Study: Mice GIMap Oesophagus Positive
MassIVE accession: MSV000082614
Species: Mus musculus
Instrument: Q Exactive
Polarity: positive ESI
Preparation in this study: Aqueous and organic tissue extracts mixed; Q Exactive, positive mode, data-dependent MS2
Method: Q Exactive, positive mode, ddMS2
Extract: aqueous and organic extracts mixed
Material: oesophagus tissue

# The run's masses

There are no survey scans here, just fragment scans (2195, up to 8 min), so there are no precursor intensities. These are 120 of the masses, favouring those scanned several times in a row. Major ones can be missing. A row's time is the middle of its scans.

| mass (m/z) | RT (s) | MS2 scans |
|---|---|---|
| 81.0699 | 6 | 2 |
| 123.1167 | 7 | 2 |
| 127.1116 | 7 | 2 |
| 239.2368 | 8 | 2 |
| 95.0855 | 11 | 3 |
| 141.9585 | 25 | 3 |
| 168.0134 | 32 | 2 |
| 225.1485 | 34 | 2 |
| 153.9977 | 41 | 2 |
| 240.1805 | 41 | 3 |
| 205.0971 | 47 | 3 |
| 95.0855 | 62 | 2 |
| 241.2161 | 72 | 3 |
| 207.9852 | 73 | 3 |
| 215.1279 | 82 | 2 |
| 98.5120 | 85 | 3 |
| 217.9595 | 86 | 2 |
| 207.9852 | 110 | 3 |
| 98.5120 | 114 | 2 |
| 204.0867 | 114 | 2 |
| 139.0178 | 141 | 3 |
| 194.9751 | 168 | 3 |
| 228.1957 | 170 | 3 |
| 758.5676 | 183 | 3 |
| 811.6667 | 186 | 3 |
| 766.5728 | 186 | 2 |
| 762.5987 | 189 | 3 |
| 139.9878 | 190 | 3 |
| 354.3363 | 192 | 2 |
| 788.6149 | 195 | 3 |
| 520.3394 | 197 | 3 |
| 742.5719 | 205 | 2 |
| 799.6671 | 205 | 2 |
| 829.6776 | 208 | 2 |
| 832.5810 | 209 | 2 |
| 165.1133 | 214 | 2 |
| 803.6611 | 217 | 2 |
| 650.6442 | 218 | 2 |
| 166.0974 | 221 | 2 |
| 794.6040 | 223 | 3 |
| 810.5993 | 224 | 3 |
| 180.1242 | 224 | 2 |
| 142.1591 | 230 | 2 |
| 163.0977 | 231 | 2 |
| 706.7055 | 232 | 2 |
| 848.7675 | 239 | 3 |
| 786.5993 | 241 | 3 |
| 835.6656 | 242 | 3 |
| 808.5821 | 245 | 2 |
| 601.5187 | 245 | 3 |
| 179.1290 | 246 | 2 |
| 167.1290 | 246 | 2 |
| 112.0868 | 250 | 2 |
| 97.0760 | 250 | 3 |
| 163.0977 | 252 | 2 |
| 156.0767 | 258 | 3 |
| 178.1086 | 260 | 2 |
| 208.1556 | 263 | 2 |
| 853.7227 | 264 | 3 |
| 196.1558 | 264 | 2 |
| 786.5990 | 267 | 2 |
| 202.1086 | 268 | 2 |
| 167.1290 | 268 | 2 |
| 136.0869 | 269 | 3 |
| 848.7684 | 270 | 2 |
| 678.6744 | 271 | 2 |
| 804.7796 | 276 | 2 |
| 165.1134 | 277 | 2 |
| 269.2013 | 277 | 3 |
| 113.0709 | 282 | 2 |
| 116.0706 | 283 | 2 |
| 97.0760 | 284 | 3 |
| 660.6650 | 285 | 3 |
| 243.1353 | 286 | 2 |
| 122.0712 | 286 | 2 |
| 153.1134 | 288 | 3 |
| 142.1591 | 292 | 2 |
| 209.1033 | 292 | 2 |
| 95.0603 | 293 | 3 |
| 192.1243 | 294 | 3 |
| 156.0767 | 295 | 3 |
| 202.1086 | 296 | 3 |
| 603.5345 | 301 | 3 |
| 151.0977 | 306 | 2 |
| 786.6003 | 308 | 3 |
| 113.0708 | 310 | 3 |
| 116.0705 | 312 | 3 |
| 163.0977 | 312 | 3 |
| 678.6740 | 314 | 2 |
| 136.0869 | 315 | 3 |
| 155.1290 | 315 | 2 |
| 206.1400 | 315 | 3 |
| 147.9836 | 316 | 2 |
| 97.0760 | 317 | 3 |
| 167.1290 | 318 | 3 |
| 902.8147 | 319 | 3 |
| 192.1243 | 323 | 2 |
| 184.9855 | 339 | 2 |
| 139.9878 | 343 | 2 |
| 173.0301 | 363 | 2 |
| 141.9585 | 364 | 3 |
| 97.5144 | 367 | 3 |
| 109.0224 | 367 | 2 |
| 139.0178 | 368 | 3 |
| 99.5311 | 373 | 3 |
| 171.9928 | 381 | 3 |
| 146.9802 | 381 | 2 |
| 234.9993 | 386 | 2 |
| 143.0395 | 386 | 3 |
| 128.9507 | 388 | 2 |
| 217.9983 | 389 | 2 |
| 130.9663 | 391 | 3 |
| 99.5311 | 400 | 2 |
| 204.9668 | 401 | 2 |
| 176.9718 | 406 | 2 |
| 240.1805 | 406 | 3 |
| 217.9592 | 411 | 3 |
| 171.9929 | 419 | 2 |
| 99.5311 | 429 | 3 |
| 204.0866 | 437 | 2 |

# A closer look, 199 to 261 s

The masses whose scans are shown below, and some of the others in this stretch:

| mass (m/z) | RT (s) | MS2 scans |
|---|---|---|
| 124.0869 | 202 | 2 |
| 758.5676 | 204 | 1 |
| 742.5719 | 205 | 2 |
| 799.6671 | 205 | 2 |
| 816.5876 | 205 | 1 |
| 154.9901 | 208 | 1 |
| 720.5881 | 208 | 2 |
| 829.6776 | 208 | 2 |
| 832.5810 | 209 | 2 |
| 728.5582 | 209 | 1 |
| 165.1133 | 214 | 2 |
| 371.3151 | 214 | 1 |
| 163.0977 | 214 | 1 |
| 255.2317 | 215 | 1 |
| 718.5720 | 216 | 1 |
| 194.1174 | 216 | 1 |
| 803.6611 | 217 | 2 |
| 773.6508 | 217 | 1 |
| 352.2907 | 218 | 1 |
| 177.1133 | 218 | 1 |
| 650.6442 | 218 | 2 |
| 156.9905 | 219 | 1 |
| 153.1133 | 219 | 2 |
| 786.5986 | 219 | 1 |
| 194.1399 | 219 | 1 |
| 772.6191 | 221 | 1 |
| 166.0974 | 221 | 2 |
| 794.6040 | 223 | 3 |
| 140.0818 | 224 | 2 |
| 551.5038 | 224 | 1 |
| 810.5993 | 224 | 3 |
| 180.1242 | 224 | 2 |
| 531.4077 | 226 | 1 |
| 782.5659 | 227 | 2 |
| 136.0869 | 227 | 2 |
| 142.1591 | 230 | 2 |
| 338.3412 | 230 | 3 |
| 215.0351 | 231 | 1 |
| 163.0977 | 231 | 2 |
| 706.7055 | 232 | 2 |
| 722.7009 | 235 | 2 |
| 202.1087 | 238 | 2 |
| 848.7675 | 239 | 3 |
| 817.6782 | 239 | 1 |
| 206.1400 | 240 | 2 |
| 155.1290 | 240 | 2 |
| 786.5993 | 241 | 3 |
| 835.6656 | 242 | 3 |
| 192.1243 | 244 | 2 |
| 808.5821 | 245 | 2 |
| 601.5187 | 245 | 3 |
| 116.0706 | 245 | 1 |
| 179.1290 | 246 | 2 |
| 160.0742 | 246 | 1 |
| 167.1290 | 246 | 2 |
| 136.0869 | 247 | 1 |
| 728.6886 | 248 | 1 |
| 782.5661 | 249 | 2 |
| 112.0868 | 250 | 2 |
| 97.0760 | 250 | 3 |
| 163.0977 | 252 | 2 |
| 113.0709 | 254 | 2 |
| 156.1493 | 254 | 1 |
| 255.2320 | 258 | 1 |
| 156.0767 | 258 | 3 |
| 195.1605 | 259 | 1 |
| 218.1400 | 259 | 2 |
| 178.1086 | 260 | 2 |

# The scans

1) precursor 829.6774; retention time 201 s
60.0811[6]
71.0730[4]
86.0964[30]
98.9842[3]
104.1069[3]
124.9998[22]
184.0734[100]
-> Tentative composition C47H94N2O7P+.
Peaks: 60.0811: C3H10N+; 86.0964: C5H12N+; 124.9998: C2H6O4P+; 184.0734: C5H15NO4P+

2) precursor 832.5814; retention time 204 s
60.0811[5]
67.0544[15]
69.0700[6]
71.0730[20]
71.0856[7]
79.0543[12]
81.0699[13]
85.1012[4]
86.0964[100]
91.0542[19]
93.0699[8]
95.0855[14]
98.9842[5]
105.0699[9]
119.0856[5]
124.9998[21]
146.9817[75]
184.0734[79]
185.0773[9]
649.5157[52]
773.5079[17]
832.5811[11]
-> Tentative composition C46H84NNaO8P+. Likely class: Glycerophospholipids.
Peaks: 60.0811: C3H10N+; 67.0544: C5H7+; 69.0700: C5H9+; 71.0856: C5H11+; 79.0543: C6H7+; 81.0699: C6H9+; 85.1012: C6H13+; 86.0964: C5H12N+; 91.0542: C7H7+; 93.0699: C7H9+; 95.0855: C7H11+; 105.0699: C8H9+; 119.0856: C9H11+; 146.9817: C2H5NaO4P+; 773.5079: C43H75NaO8P+; 832.5811: C46H84NNaO8P+ (precursor)

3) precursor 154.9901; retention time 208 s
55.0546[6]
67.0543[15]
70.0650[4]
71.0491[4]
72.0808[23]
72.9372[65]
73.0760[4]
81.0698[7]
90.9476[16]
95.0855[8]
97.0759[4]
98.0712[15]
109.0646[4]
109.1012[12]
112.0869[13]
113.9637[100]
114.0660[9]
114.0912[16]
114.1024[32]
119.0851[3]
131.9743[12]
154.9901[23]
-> Reads as iron adduct ion (FeC4H7N2O+). A better scan would help confirm this.

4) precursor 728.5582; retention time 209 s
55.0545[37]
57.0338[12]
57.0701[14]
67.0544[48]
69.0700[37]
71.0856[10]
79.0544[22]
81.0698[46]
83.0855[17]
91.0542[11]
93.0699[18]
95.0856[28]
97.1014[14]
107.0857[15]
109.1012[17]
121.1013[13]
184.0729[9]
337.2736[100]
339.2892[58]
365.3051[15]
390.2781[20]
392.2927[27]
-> Ion formula C41H79NO7P+; adduct and structure open.
Peaks: 55.0545: C4H7+; 57.0338: C3H5O+; 57.0701: C4H9+; 67.0544: C5H7+; 69.0700: C5H9+; 71.0856: C5H11+; 79.0544: C6H7+; 81.0698: C6H9+; 83.0855: C6H11+; 91.0542: C7H7+; 93.0699: C7H9+; 95.0856: C7H11+; 97.1014: C7H13+; 107.0857: C8H11+; 109.1012: C8H13+; 121.1013: C9H13+; 184.0729: C5H15NO4P+; 337.2736: C21H37O3+; 339.2892: C21H39O3+; 365.3051: C23H41O3+; 390.2781: C27H36NO+; 392.2927: C20H43NO4P+

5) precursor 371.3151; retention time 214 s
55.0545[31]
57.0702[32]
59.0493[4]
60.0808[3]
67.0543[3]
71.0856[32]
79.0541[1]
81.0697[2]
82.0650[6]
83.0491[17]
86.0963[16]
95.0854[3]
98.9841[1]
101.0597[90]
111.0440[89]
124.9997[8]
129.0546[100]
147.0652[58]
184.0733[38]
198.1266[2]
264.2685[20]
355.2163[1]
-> [M+H]+, C22H42O4, CCCCC(CC)COC(=O)CCCCC(=O)OCC(CC)CCCC, Di(2-ethylhexyl) adipate [level 2].
Peaks: 55.0545: C4H7+; 57.0702: C4H9+ (*CCCC); 71.0856: C5H11+; 83.0491: C5H7O+; 101.0597: C5H9O2+; 111.0440: C6H7O2+; 129.0546: C6H9O3+; 147.0652: C6H11O4+

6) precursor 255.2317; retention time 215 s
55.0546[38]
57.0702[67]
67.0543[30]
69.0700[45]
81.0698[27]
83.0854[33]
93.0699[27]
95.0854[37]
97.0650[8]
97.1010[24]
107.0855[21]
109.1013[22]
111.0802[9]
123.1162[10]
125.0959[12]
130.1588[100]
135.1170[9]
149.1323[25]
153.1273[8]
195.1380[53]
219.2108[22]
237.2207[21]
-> Ion formula C16H31O2+; adduct and structure open. Likely class: Fatty Acyls.
Peaks: 55.0546: C4H7+; 57.0702: C4H9+; 67.0543: C5H7+; 69.0700: C5H9+; 81.0698: C6H9+; 83.0854: C6H11+; 93.0699: C7H9+; 95.0854: C7H11+; 97.0650: C6H9O+; 97.1010: C7H13+; 107.0855: C8H11+; 109.1013: C8H13+; 111.0802: C7H11O+; 123.1162: C9H15+; 125.0959: C8H13O+; 135.1170: C10H15+; 153.1273: C10H17O+; 219.2108: C16H27+; 237.2207: C16H29O+

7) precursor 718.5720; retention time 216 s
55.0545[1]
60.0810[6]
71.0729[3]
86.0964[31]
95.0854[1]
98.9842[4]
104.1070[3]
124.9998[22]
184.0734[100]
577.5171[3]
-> Level 3: PC O-32:1 | C40H80NO7P | [M+H]+.
Peaks: 60.0810: C3H10N+; 86.0964: C5H12N+; 124.9998: C2H6O4P+; 184.0734: C5H15NO4P+

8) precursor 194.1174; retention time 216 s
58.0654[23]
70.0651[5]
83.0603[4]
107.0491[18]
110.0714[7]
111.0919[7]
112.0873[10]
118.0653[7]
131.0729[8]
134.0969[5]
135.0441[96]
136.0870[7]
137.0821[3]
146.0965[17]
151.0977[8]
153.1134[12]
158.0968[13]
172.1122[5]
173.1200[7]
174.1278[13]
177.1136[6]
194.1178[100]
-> C11H16NO2+; most likely C11H15NO2 as [M+H]+. No structure assigned.
Peaks: 58.0654: C3H8N+; 70.0651: C4H8N+; 107.0491: C7H7O+; 118.0653: C8H8N+; 134.0969: C9H12N+; 135.0441: C8H7O2+; 146.0965: C10H12N+; 158.0968: C11H12N+; 194.1178: C11H16NO2+ (precursor)

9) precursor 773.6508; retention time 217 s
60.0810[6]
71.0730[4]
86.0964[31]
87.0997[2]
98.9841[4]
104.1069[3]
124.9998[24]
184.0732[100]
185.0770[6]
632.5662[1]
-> Fragments are those of a sphingomyelin. Mass fits SM 39:1;O2, C44H89N2O6P, as [M+H]+.
Peaks: 60.0810: C3H10N+; 86.0964: C5H12N+; 124.9998: C2H6O4P+; 184.0732: C5H15NO4P+

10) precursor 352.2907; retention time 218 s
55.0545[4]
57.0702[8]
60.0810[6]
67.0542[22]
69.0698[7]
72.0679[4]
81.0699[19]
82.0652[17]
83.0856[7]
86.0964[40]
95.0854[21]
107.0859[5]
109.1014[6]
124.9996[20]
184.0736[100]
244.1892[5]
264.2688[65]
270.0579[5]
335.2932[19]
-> By mass alone: 109.1014 C8H13+, 95.0854 C7H11+, 86.0964 C5H12N+, 83.0856 C6H11+, 82.0652 C5H8N+, 81.0699 C6H9+, 69.0698 C5H9+, 67.0542 C5H7+, 60.0810 C3H10N+, 57.0702 C4H9+. No confident formula. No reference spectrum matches.

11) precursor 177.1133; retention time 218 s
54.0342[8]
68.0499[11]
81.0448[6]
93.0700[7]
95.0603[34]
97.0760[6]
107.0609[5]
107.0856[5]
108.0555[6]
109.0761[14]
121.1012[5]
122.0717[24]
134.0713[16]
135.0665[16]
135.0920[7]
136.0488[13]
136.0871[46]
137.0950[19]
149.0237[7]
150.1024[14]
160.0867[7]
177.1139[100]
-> Ion formula C9H13N4+; adduct and structure open.
Peaks: 54.0342: C3H4N+; 68.0499: C4H6N+; 81.0448: C4H5N2+; 93.0700: C7H9+; 95.0603: C5H7N2+; 97.0760: C5H9N2+; 107.0609: C6H7N2+; 108.0555: C5H6N3+; 109.0761: C6H9N2+; 122.0717: C6H8N3+; 134.0713: C7H8N3+; 135.0665: C6H7N4+; 135.0920: C8H11N2+; 136.0871: C7H10N3+; 137.0950: C7H11N3+•; 150.1024: C8H12N3+; 160.0867: C9H10N3+; 177.1139: C9H13N4+ (precursor)

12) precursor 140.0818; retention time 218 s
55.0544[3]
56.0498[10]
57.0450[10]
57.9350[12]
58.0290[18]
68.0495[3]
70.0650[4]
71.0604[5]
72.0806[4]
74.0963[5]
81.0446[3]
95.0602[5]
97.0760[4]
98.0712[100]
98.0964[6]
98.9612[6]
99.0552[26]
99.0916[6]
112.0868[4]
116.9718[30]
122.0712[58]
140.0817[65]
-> C6H10N3O+; most likely C6H9N3O as [M+H]+. No structure assigned.
Peaks: 56.0498: C3H6N+; 57.0450: C2H5N2+; 58.0290: C2H4NO+; 70.0650: C4H8N+; 71.0604: C3H7N2+; 95.0602: C5H7N2+; 97.0760: C5H9N2+; 98.0712: C4H8N3+; 99.0552: C4H7N2O+; 122.0712: C6H8N3+; 140.0817: C6H10N3O+ (precursor)

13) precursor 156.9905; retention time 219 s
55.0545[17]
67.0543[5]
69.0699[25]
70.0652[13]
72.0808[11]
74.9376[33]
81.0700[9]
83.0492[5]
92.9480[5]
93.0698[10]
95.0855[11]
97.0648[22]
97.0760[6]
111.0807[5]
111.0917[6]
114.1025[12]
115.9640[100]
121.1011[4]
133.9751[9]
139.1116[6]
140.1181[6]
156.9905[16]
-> Reads as inorganic or metal-containing ion.

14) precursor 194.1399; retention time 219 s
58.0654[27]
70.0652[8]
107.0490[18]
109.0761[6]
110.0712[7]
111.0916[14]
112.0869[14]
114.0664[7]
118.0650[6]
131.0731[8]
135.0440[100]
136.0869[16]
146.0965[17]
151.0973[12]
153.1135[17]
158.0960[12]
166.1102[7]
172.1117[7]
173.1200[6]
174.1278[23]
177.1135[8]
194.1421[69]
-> By mass alone: 153.1135 C7H13N4+, 151.0973 C7H11N4+, 136.0869 C7H10N3+, 112.0869 C5H10N3+, 111.0916 C6H11N2+, 110.0712 C5H8N3+, 109.0761 C6H9N2+, 58.0654 C3H8N+. No confident formula. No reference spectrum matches.

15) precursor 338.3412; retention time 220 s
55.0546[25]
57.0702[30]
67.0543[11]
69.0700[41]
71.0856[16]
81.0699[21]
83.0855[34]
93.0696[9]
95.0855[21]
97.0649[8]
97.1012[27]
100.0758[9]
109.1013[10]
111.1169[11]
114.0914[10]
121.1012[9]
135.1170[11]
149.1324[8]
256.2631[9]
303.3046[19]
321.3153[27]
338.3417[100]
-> C22H44NO+; most likely C22H43NO as [M+H]+. No structure assigned.
Peaks: 55.0546: C4H7+; 57.0702: C4H9+; 67.0543: C5H7+; 69.0700: C5H9+; 71.0856: C5H11+; 81.0699: C6H9+; 83.0855: C6H11+; 93.0696: C7H9+; 95.0855: C7H11+; 97.0649: C6H9O+; 97.1012: C7H13+; 100.0758: C5H10NO+; 109.1013: C8H13+; 111.1169: C8H15+; 114.0914: C6H12NO+; 121.1012: C9H13+; 135.1170: C10H15+; 149.1324: C11H17+; 256.2631: C16H34NO+; 303.3046: C22H39+; 321.3153: C22H41O+; 338.3417: C22H44NO+ (precursor)

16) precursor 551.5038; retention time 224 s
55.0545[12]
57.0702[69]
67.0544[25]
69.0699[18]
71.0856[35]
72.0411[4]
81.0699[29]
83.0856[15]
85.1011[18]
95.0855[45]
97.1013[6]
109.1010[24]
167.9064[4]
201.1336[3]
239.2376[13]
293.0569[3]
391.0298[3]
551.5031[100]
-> Tentative composition C35H67O4+.
Peaks: 55.0545: C4H7+; 57.0702: C4H9+; 67.0544: C5H7+; 69.0699: C5H9+; 71.0856: C5H11+; 81.0699: C6H9+; 83.0856: C6H11+; 85.1011: C6H13+; 95.0855: C7H11+; 97.1013: C7H13+; 109.1010: C8H13+; 239.2376: C16H31O+; 551.5031: C35H67O4+ (precursor)

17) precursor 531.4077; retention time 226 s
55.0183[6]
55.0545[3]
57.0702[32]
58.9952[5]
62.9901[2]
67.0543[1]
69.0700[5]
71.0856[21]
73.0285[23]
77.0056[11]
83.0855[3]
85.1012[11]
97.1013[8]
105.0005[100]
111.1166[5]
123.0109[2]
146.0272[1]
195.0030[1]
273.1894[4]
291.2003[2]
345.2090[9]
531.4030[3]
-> Likely CCCCCCCCCCCCOC(=O)CCSCCC(=O)OCCCCCCC(O)CCCCC or a close isomer (C30H58O5S, [M+H]+).
Peaks: 55.0183: C3H3O+; 57.0702: C4H9+; 58.9952: C2H3S+; 69.0700: C5H9+; 71.0856: C5H11+; 73.0285: C3H5O2+; 77.0056: C2H5OS+; 85.1012: C6H13+; 97.1013: C7H13+; 105.0005: C3H5O2S+; 111.1166: C8H15+; 345.2090: C18H33O4S+; 531.4030: C30H59O5S+ (precursor)

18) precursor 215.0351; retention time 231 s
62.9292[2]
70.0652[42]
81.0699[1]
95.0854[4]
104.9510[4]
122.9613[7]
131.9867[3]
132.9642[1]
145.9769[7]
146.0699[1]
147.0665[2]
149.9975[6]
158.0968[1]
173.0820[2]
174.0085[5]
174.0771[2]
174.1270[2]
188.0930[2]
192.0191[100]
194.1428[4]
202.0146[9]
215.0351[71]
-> Reads as iron adduct ion (FeC6H13N3O2+).

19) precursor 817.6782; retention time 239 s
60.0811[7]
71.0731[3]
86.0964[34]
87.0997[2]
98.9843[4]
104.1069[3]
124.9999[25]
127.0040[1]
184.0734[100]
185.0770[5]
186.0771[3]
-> Tentative composition C46H94N2O7P+. This ion alone may not settle the call.
Peaks: 60.0811: C3H10N+; 86.0964: C5H12N+; 98.9843: H4O4P+; 124.9999: C2H6O4P+; 184.0734: C5H15NO4P+

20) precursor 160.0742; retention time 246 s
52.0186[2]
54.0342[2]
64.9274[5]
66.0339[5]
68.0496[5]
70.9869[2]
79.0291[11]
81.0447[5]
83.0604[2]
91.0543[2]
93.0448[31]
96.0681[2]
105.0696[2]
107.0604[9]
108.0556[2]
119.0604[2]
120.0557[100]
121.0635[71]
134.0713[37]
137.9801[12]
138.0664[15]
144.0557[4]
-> By mass alone: 120.0557 C6H6N3+, 93.0448 C5H5N2+, 68.0496 C4H6N+, 66.0339 C4H4N+. No confident formula. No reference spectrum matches.

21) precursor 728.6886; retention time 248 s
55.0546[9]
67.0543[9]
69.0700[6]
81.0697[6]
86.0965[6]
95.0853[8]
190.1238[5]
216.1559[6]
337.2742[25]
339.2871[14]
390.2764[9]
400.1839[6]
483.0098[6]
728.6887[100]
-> A weak lead: Cer 46:1;O2, C46H91NO3, [M+Na]+. This ion alone may not settle the call.
Peaks: 55.0546: C4H7+; 67.0543: C5H7+; 69.0700: C5H9+; 81.0697: C6H9+; 86.0965: C5H12N+; 95.0853: C7H11+; 337.2742: C21H37O3+; 339.2871: C19H40NaO3+; 728.6887: C46H91NNaO3+ (precursor)

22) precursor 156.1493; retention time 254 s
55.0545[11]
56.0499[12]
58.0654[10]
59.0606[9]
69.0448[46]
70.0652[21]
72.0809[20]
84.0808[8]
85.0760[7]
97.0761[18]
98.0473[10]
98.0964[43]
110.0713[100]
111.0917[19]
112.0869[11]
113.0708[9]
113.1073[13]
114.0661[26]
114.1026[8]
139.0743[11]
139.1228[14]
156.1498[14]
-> C8H18N3+; most likely C8H17N3 as [M+H]+. No structure assigned.
Peaks: 55.0545: C4H7+; 56.0499: C3H6N+; 58.0654: C3H8N+; 59.0606: C2H7N2+; 69.0448: C3H5N2+; 70.0652: C4H8N+; 72.0809: C4H10N+; 84.0808: C5H10N+; 85.0760: C4H9N2+; 97.0761: C5H9N2+; 98.0964: C6H12N+; 111.0917: C6H11N2+; 112.0869: C5H10N3+; 113.1073: C6H13N2+; 114.1026: C5H12N3+; 139.1228: C8H15N2+; 156.1498: C8H18N3+ (precursor)

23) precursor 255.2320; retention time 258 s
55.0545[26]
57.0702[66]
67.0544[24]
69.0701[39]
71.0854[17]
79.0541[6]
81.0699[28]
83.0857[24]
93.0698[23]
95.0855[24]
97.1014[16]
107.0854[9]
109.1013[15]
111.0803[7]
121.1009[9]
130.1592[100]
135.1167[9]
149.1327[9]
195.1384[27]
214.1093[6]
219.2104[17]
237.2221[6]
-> Ion formula C16H31O2+; adduct and structure open.
Peaks: 55.0545: C4H7+; 57.0702: C4H9+; 67.0544: C5H7+; 69.0701: C5H9+; 71.0854: C5H11+; 79.0541: C6H7+; 81.0699: C6H9+; 83.0857: C6H11+; 93.0698: C7H9+; 95.0855: C7H11+; 97.1014: C7H13+; 107.0854: C8H11+; 109.1013: C8H13+; 111.0803: C7H11O+; 121.1009: C9H13+; 135.1167: C10H15+; 219.2104: C16H27+; 237.2221: C16H29O+

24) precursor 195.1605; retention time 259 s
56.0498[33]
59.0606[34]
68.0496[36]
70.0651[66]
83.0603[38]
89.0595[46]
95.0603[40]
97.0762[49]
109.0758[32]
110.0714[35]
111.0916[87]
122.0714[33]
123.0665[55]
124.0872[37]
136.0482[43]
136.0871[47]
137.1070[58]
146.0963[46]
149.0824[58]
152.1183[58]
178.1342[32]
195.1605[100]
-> Tentative composition C10H19N4+.
Peaks: 56.0498: C3H6N+; 59.0606: C2H7N2+; 68.0496: C4H6N+; 70.0651: C4H8N+; 83.0603: C4H7N2+; 95.0603: C5H7N2+; 97.0762: C5H9N2+; 109.0758: C6H9N2+; 110.0714: C5H8N3+; 111.0916: C6H11N2+; 122.0714: C6H8N3+; 123.0665: C5H7N4+; 124.0872: C6H10N3+; 136.0871: C7H10N3+; 137.1070: C8H13N2+; 152.1183: C8H14N3+; 178.1342: C10H16N3+; 195.1605: C10H19N4+ (precursor)

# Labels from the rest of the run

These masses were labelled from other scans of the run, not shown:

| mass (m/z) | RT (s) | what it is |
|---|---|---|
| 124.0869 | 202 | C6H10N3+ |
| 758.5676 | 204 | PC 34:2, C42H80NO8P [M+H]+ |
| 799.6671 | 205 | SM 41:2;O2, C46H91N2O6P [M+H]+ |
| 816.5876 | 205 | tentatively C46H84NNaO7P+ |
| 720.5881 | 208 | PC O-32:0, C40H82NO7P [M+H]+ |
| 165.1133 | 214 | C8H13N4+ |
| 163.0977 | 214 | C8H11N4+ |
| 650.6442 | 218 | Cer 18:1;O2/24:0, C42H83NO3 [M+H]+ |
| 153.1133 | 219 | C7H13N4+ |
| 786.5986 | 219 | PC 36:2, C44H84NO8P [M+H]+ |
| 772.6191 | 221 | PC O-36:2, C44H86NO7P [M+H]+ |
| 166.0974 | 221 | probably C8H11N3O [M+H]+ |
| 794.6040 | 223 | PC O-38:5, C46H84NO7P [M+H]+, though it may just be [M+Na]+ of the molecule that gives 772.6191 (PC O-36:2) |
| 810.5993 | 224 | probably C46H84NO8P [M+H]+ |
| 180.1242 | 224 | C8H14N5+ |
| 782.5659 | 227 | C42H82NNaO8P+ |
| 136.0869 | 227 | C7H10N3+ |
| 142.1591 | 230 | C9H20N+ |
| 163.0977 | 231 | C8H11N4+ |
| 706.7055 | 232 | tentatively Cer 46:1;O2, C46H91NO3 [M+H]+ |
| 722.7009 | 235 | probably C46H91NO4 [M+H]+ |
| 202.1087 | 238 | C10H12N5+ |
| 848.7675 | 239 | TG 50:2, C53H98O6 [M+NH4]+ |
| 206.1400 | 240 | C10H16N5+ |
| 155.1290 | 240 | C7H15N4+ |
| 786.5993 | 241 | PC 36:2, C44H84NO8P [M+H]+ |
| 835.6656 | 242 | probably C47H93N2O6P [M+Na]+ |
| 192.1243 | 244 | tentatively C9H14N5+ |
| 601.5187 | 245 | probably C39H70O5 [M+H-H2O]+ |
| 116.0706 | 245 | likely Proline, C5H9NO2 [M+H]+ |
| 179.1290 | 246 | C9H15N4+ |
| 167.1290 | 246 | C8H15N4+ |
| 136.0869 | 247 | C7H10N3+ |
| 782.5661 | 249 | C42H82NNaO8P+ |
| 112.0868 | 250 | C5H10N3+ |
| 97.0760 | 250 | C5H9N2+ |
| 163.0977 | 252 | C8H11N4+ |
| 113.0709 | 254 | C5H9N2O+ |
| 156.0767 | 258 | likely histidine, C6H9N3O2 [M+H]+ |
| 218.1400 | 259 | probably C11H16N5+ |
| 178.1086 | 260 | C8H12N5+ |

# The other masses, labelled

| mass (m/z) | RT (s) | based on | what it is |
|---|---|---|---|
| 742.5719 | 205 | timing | probably [M+Na]+ of the molecule that gives 720.5881 (PC O-32:0) |
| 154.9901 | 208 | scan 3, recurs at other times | probably an iron adduct ion (perhaps background, or a peak's tail) |
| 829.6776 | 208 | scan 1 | tentatively C47H94N2O7P+ |
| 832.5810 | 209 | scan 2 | tentatively C46H84NNaO8P+ |
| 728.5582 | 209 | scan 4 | C41H79NO7P+ |
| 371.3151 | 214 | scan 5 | putatively Di(2-ethylhexyl) adipate, C22H42O4 [M+H]+, usually a lab contaminant |
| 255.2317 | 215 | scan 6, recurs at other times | C16H31O2+ (perhaps background, or a peak's tail) |
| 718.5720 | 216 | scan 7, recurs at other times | PC O-32:1, C40H80NO7P [M+H]+ (perhaps background, or a peak's tail) |
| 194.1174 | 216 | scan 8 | probably C11H15NO2 [M+H]+ |
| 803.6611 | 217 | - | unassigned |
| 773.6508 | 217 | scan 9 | SM 39:1;O2, C44H89N2O6P [M+H]+ |
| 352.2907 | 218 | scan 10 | unassigned |
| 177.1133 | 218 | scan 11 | C9H13N4+ |
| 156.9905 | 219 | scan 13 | probably an inorganic or metal-containing ion |
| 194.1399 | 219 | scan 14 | unassigned |
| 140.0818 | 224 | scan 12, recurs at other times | probably C6H9N3O [M+H]+ (perhaps background, or a peak's tail) |
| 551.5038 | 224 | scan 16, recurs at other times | tentatively C35H67O4+ (perhaps background, or a peak's tail) |
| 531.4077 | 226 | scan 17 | likely CCCCCCCCCCCCOC(=O)CCSCCC(=O)OCCCCCCC(O)CCCCC or an isomer, C30H58O5S [M+H]+, usually a lab contaminant |
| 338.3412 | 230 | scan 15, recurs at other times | probably C22H43NO [M+H]+ (perhaps background, or a peak's tail) |
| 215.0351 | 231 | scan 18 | probably an iron adduct ion |
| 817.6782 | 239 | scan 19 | tentatively C46H94N2O7P+ |
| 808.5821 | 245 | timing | probably [M+Na]+ of the molecule that gives 786.5993 (PC 36:2) |
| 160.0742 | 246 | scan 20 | unassigned |
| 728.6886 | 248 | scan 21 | tentatively Cer 46:1;O2, C46H91NO3 [M+Na]+ |
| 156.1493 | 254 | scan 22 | probably C8H17N3 [M+H]+ |
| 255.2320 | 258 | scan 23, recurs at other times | C16H31O2+ (perhaps background, or a peak's tail) |
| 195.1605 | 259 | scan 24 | tentatively C10H19N4+ |

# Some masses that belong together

- At 208 s, 2 masses probably come from one molecule, PC O-32:0 (C40H82NO7P): 720.5881 [M+H]+ and 742.5719 [M+Na]+.
- At 241 s, 2 masses probably come from one molecule, PC 36:2 (C44H84NO8P): 786.5993 [M+H]+ and 808.5821 [M+Na]+.